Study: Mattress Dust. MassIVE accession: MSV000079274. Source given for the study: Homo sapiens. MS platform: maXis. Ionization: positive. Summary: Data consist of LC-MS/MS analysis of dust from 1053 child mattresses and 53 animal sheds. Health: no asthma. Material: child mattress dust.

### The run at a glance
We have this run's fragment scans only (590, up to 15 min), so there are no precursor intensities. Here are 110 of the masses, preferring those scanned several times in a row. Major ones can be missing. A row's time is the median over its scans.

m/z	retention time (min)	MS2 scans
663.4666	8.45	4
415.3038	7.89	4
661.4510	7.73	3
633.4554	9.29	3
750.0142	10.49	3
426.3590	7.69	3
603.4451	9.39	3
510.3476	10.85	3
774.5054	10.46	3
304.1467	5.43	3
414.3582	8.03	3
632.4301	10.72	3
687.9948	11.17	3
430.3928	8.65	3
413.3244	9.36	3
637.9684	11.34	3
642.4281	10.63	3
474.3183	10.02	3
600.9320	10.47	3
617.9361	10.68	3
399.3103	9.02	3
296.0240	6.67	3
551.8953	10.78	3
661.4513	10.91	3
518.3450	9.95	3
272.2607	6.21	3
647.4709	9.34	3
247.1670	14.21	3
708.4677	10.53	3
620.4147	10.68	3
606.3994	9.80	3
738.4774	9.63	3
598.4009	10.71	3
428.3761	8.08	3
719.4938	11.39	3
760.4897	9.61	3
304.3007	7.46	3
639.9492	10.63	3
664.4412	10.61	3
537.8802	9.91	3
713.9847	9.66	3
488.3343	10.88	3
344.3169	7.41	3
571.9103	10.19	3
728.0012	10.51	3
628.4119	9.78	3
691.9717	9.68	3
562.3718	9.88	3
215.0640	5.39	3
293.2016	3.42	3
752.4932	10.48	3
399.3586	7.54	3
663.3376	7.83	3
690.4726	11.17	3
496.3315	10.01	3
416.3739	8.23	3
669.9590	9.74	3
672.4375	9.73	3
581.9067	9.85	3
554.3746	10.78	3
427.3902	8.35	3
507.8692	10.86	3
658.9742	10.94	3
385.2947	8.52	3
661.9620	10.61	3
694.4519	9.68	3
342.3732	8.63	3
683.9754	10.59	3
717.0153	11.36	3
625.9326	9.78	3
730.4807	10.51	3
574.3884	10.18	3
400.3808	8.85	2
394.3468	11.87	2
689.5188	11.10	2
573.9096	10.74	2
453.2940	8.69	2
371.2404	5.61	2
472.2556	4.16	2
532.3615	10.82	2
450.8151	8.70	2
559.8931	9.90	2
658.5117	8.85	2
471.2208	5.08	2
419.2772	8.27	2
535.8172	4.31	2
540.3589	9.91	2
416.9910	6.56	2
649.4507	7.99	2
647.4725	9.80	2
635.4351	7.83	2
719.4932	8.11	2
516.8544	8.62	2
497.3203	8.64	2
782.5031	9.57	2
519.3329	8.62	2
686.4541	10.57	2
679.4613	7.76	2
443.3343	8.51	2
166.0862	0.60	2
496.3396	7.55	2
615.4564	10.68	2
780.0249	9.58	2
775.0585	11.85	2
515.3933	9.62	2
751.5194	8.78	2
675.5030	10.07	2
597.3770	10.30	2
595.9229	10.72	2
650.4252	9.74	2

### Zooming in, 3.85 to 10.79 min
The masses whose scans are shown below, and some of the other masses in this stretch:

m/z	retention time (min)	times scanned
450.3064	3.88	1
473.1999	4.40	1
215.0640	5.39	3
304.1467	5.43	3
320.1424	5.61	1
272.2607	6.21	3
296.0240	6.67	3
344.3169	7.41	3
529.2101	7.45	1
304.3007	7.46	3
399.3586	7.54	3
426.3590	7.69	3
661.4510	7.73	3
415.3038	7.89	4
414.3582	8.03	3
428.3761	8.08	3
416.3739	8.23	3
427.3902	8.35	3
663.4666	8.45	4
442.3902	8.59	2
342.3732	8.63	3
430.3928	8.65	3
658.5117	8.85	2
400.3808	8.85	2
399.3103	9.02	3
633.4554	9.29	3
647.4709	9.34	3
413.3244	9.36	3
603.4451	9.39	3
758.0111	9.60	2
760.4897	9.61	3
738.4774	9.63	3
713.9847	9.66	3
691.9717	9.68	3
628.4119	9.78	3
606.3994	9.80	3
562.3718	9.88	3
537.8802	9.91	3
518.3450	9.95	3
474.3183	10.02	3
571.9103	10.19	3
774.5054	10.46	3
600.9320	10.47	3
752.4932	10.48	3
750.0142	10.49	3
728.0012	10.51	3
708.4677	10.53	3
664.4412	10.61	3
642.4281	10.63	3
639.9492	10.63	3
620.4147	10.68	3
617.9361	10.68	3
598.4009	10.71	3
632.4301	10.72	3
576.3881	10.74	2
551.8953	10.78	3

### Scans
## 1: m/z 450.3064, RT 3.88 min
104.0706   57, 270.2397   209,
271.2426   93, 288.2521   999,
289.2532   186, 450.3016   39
Best ion formula, uncertain: C22H44NO8+. Estimated probability 0.68.
Peaks: 104.0706: C4H10NO2+ | 270.2397: C16H32NO2+ | 288.2521: C16H34NO3+ | 450.3016: C22H44NO8+ precursor

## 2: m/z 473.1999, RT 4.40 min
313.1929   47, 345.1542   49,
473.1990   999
Likely formula C20H34O11 ([M+Na]+, ion C20H34NaO11+). Estimated probability 0.93. Class: Carboxylic acids and derivatives. This ion alone may not settle the call.

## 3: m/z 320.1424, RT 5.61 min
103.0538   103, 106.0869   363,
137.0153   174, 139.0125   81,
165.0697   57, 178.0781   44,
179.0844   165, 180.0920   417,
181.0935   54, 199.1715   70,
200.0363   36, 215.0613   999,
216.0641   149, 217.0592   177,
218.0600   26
Best ion formula, uncertain: C18H23ClNO2+. Estimated probability 0.51.
Peaks: 103.0538: C8H7+ | 106.0869: C4H12NO2+ | 137.0153: C8H6Cl+ | 165.0697: C13H9+ | 179.0844: C8H16ClO2+ | 215.0613: C14H12Cl+
Structure candidates for C18H22ClNO2 [M+H]+, most likely first: CC(OCC[N+](C)(C)[O-])(c1ccccc1)c1ccc(Cl)cc1 (in silico) (0.18) | something else (0.82)

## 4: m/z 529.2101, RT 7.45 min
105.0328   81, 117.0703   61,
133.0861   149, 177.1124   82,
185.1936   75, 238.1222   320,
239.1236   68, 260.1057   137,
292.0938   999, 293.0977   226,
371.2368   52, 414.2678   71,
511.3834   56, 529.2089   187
Tentatively Asperphenamate, O=C(NC(COC(=O)C(Cc1ccccc1)NC(=O)c1ccccc1)Cc1ccccc1)c1ccccc1 (C32H30N2O4, [M+Na]+). Estimated probability 0.64. Class: Carboxylic acids and derivatives.
Peaks: 117.0703: C9H9+ | 529.2089: C32H30N2NaO4+ precursor
Structure candidates for C32H30N2O4 [M+Na]+, most likely first: Asperphenamate, O=C(NC(COC(=O)C(Cc1ccccc1)NC(=O)c1ccccc1)Cc1ccccc1)c1ccccc1 (0.64) | Aurantiamide benzoate, O=C(NC(Cc1ccccc1)C(=O)NC(COC(=O)c1ccccc1)Cc1ccccc1)c1ccccc1 (0.04) | something else (0.32)

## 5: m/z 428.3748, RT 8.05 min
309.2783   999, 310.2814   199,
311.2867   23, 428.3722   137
Tentatively CCCCCCCCC=CCCCCCCCC(=O)OCC[N+](C)(CCO)CCO or a related isomer (C25H50NO4, [M]+). Estimated probability 0.59.
Peaks: 309.2783: C20H37O2+ | 428.3722: C25H50NO4+ precursor

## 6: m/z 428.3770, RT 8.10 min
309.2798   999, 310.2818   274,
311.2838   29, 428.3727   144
Best ion formula, uncertain: C25H50NO4+. Estimated probability 0.52.
Peaks: 309.2798: C20H37O2+ | 428.3727: C25H50NO4+ precursor
Structure candidates for C25H50NO4 [M]+, most likely first: CCCCCCCCC=CCCCCCCCC(=O)OCC[N+](C)(CCO)CCO (0.39) | something else (0.61)

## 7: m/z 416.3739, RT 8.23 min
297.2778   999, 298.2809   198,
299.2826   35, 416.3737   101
Best ion formula, uncertain: C24H50NO4+. Estimated probability 0.75.
Peaks: 297.2778: C19H37O2+ | 416.3737: C24H50NO4+ precursor
Structure candidates for C24H50NO4 [M]+, most likely first: CCCCCCCCCCCCCCCCC(=O)OCC[N+](C)(CCO)CCO (in silico) (0.11) | something else (0.89)

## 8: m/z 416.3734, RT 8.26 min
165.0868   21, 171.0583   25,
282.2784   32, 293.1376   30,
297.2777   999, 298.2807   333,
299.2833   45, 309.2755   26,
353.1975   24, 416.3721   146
Best ion formula, uncertain: C24H50NO4+. Estimated probability 0.75.
Peaks: 297.2777: C19H37O2+ | 416.3721: C24H50NO4+ precursor
Structure candidates for C24H50NO4 [M]+, most likely first: CCCCCCCCCCCCCCCCC(=O)OCC[N+](C)(CCO)CCO (in silico) (0.11) | something else (0.89)

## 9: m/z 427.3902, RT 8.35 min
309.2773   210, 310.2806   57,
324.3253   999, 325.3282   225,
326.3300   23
Tentatively carboxymethyl-dimethyl-[3-(octadecanoylamino)propyl]azanium, CCCCCCCCCCCCCCCCCC(=O)NCCC[N+](C)(C)CC(=O)[O-] or a related isomer (C25H50N2O3, [M+H]+). Estimated probability 0.68.
Peaks: 309.2773: C20H37O2+ | 324.3253: C21H42NO+

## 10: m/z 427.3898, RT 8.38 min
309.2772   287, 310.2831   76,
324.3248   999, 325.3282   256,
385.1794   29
Tentatively carboxymethyl-dimethyl-[3-(octadecanoylamino)propyl]azanium, CCCCCCCCCCCCCCCCCC(=O)NCCC[N+](C)(C)CC(=O)[O-] or a related isomer (C25H50N2O3, [M+H]+). Estimated probability 0.66.
Peaks: 309.2772: C20H37O2+ | 324.3248: C21H42NO+

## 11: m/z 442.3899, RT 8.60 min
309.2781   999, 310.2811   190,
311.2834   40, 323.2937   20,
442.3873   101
Best ion formula, uncertain: C26H52NO4+. A better scan would help confirm this. Estimated probability 0.85.
Peaks: 309.2781: C20H37O2+ | 442.3873: C26H52NO4+ precursor

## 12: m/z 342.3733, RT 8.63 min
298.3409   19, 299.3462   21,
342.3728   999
Ion formula C22H48NO+; adduct and structure open. A better scan would help confirm this.

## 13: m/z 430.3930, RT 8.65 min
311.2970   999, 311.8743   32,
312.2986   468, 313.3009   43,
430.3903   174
Tentatively bis(2-hydroxyethyl)-methyl-(2-octadecanoyloxyethyl)azanium, CCCCCCCCCCCCCCCCCC(=O)OCC[N+](C)(CCO)CCO or a related isomer (C25H52NO4, [M]+). Estimated probability 0.62.
Peaks: 311.2970: C20H39O2+ | 430.3903: C25H52NO4+ precursor

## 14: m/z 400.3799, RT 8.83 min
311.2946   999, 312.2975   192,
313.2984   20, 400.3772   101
Tentatively 2-hydroxyethyl-dimethyl-(2-octadecanoyloxyethyl)azanium, CCCCCCCCCCCCCCCCCC(=O)OCC[N+](C)(C)CCO or a related isomer (C24H50NO3, [M]+). Estimated probability 0.59.
Peaks: 311.2946: C20H39O2+ | 400.3772: C24H50NO3+ precursor

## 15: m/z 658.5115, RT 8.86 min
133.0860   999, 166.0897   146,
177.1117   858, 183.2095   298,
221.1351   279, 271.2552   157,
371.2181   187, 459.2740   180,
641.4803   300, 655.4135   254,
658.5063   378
Likely formula C33H68O11 ([M+NH4]+, ion C33H72NO11+). Estimated probability 0.73.
Peaks: 183.2095: C13H27+ | 641.4803: C33H69O11+ | 658.5063: C33H72NO11+ precursor
Structure candidates for C33H68O11 [M+NH4]+, most likely first: C13-Alcohol-10-ethoxylate, CCCCCCCCCCCCCOCCOCCOCCOCCOCCOCCOCCOCCOCCOCCO (0.43) | something else (0.57)

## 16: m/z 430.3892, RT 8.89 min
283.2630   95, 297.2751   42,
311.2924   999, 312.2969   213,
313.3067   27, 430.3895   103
Tentatively bis(2-hydroxyethyl)-methyl-(2-octadecanoyloxyethyl)azanium, CCCCCCCCCCCCCCCCCC(=O)OCC[N+](C)(CCO)CCO or a related isomer (C25H52NO4, [M]+). Estimated probability 0.62.
Peaks: 283.2630: C18H35O2+ | 297.2751: C19H37O2+ | 311.2924: C20H39O2+ | 430.3895: C25H52NO4+ precursor

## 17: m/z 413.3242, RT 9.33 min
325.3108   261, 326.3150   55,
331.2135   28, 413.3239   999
Likely formula C22H46O5 ([M+Na]+, ion C22H46NaO5+). This ion alone may not settle the call. Estimated probability 0.75.
Peaks: 325.3108: C21H41O2+ | 413.3239: C22H46NaO5+ precursor

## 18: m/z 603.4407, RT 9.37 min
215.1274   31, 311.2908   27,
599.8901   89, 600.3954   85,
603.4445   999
Best ion formula, uncertain: C31H64NaO9+. A better scan would help confirm this.

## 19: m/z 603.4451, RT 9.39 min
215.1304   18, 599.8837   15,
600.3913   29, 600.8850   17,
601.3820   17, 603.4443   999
Best ion formula, uncertain: C31H64NaO9+. A better scan would help confirm this.

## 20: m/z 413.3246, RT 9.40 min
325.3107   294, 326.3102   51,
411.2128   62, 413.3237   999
Tentatively 2-[2-[2-(2-tetradecoxyethoxy)ethoxy]ethoxy]ethanol, CCCCCCCCCCCCCCOCCOCCOCCOCCO or a related isomer (C22H46O5, [M+Na]+). Estimated probability 0.51. Class: Organooxygen compounds. This ion alone may not settle the call.
Peaks: 325.3107: C21H41O2+ | 413.3237: C22H46NaO5+ precursor

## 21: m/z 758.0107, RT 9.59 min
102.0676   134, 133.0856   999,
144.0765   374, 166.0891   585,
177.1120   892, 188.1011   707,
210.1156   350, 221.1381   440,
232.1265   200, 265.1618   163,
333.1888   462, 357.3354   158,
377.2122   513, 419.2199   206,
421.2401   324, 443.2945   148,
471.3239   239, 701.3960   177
Not annotated.

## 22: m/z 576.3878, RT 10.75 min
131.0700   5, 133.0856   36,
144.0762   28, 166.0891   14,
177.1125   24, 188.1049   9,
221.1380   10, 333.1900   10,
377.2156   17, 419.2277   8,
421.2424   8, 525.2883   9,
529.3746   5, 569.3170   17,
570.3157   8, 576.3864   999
Ranked ion formulas (unconfirmed): C33H54NO7+ 0.20.

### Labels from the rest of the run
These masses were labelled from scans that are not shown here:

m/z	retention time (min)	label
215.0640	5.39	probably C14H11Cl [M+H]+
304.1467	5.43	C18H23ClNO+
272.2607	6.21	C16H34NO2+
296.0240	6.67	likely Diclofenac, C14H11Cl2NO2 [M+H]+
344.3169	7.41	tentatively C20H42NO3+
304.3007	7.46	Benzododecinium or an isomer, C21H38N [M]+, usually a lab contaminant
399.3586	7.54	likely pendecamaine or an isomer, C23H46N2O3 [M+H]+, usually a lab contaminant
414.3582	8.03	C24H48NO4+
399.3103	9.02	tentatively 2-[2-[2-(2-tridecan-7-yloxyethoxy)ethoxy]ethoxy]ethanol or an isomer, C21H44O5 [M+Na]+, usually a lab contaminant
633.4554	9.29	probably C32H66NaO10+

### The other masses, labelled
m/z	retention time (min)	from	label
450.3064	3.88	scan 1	tentatively C22H44NO8+
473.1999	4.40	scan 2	probably C20H34O11 [M+Na]+
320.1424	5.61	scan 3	tentatively C18H23ClNO2+
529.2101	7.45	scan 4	tentatively Asperphenamate, C32H30N2O4 [M+Na]+
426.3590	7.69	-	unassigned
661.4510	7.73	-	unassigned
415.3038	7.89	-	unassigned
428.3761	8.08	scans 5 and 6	tentatively CCCCCCCCC=CCCCCCCCC(=O)OCC[N+](C)(CCO)CCO or an isomer, C25H50NO4 [M]+, usually a lab contaminant
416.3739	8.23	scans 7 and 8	tentatively C24H50NO4+
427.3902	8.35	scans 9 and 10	tentatively carboxymethyl-dimethyl-[3-(octadecanoylamino)propyl]azanium or an isomer, C25H50N2O3 [M+H]+, usually a lab contaminant
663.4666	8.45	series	probably an ethoxylated polymer, in a series with steps of C2H4O
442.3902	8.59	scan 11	tentatively C26H52NO4+
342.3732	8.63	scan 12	probably C22H48NO+
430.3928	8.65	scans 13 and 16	tentatively bis(2-hydroxyethyl)-methyl-(2-octadecanoyloxyethyl)azanium or an isomer, C25H52NO4 [M]+, usually a lab contaminant
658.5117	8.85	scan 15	probably C33H68O11 [M+NH4]+
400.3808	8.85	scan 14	tentatively 2-hydroxyethyl-dimethyl-(2-octadecanoyloxyethyl)azanium or an isomer, C24H50NO3 [M]+, usually a lab contaminant
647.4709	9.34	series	probably an ethoxylated polymer, in a series with steps of C2H4O
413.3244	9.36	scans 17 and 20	tentatively 2-[2-[2-(2-tetradecoxyethoxy)ethoxy]ethoxy]ethanol or an isomer, C22H46O5 [M+Na]+, usually a lab contaminant
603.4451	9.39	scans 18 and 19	tentatively C31H64NaO9+, in a PEG-type series, so probably a contaminant
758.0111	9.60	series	probably an ethoxylated polymer, in a series with steps of C2H4O
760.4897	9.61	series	probably an ethoxylated polymer, in a series with steps of C2H4O
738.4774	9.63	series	probably an ethoxylated polymer, in a series with steps of C2H4O
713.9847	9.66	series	probably an ethoxylated polymer, in a series with steps of C2H4O
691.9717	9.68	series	probably an ethoxylated polymer, in a series with steps of C2H4O
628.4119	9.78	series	probably an ethoxylated polymer, in a series with steps of C2H4O
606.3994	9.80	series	probably an ethoxylated polymer, in a series with steps of C2H4O
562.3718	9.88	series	probably an ethoxylated polymer, in a series with steps of C2H4O
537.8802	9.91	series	probably an ethoxylated polymer, in a series with steps of C2H4O
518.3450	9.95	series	probably an ethoxylated polymer, in a series with steps of C2H4O
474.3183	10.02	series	probably an ethoxylated polymer, in a series with steps of C2H4O
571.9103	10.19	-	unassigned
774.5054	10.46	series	probably an ethoxylated polymer, in a series with steps of C2H4O
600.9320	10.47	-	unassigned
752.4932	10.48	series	probably an ethoxylated polymer, in a series with steps of C2H4O
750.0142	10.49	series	probably an ethoxylated polymer, in a series with steps of C2H4O
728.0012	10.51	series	probably an ethoxylated polymer, in a series with steps of C2H4O
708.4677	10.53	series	probably an ethoxylated polymer, in a series with steps of C2H4O
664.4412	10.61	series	probably an ethoxylated polymer, in a series with steps of C2H4O
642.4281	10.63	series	probably an ethoxylated polymer, in a series with steps of C2H4O
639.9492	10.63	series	probably an ethoxylated polymer, in a series with steps of C2H4O
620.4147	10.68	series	probably an ethoxylated polymer, in a series with steps of C2H4O
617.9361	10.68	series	probably an ethoxylated polymer, in a series with steps of C2H4O
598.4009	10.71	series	probably an ethoxylated polymer, in a series with steps of C2H4O
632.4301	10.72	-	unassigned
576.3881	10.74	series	probably an ethoxylated polymer, in a series with steps of C2H4O
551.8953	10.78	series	probably an ethoxylated polymer, in a series with steps of C2H4O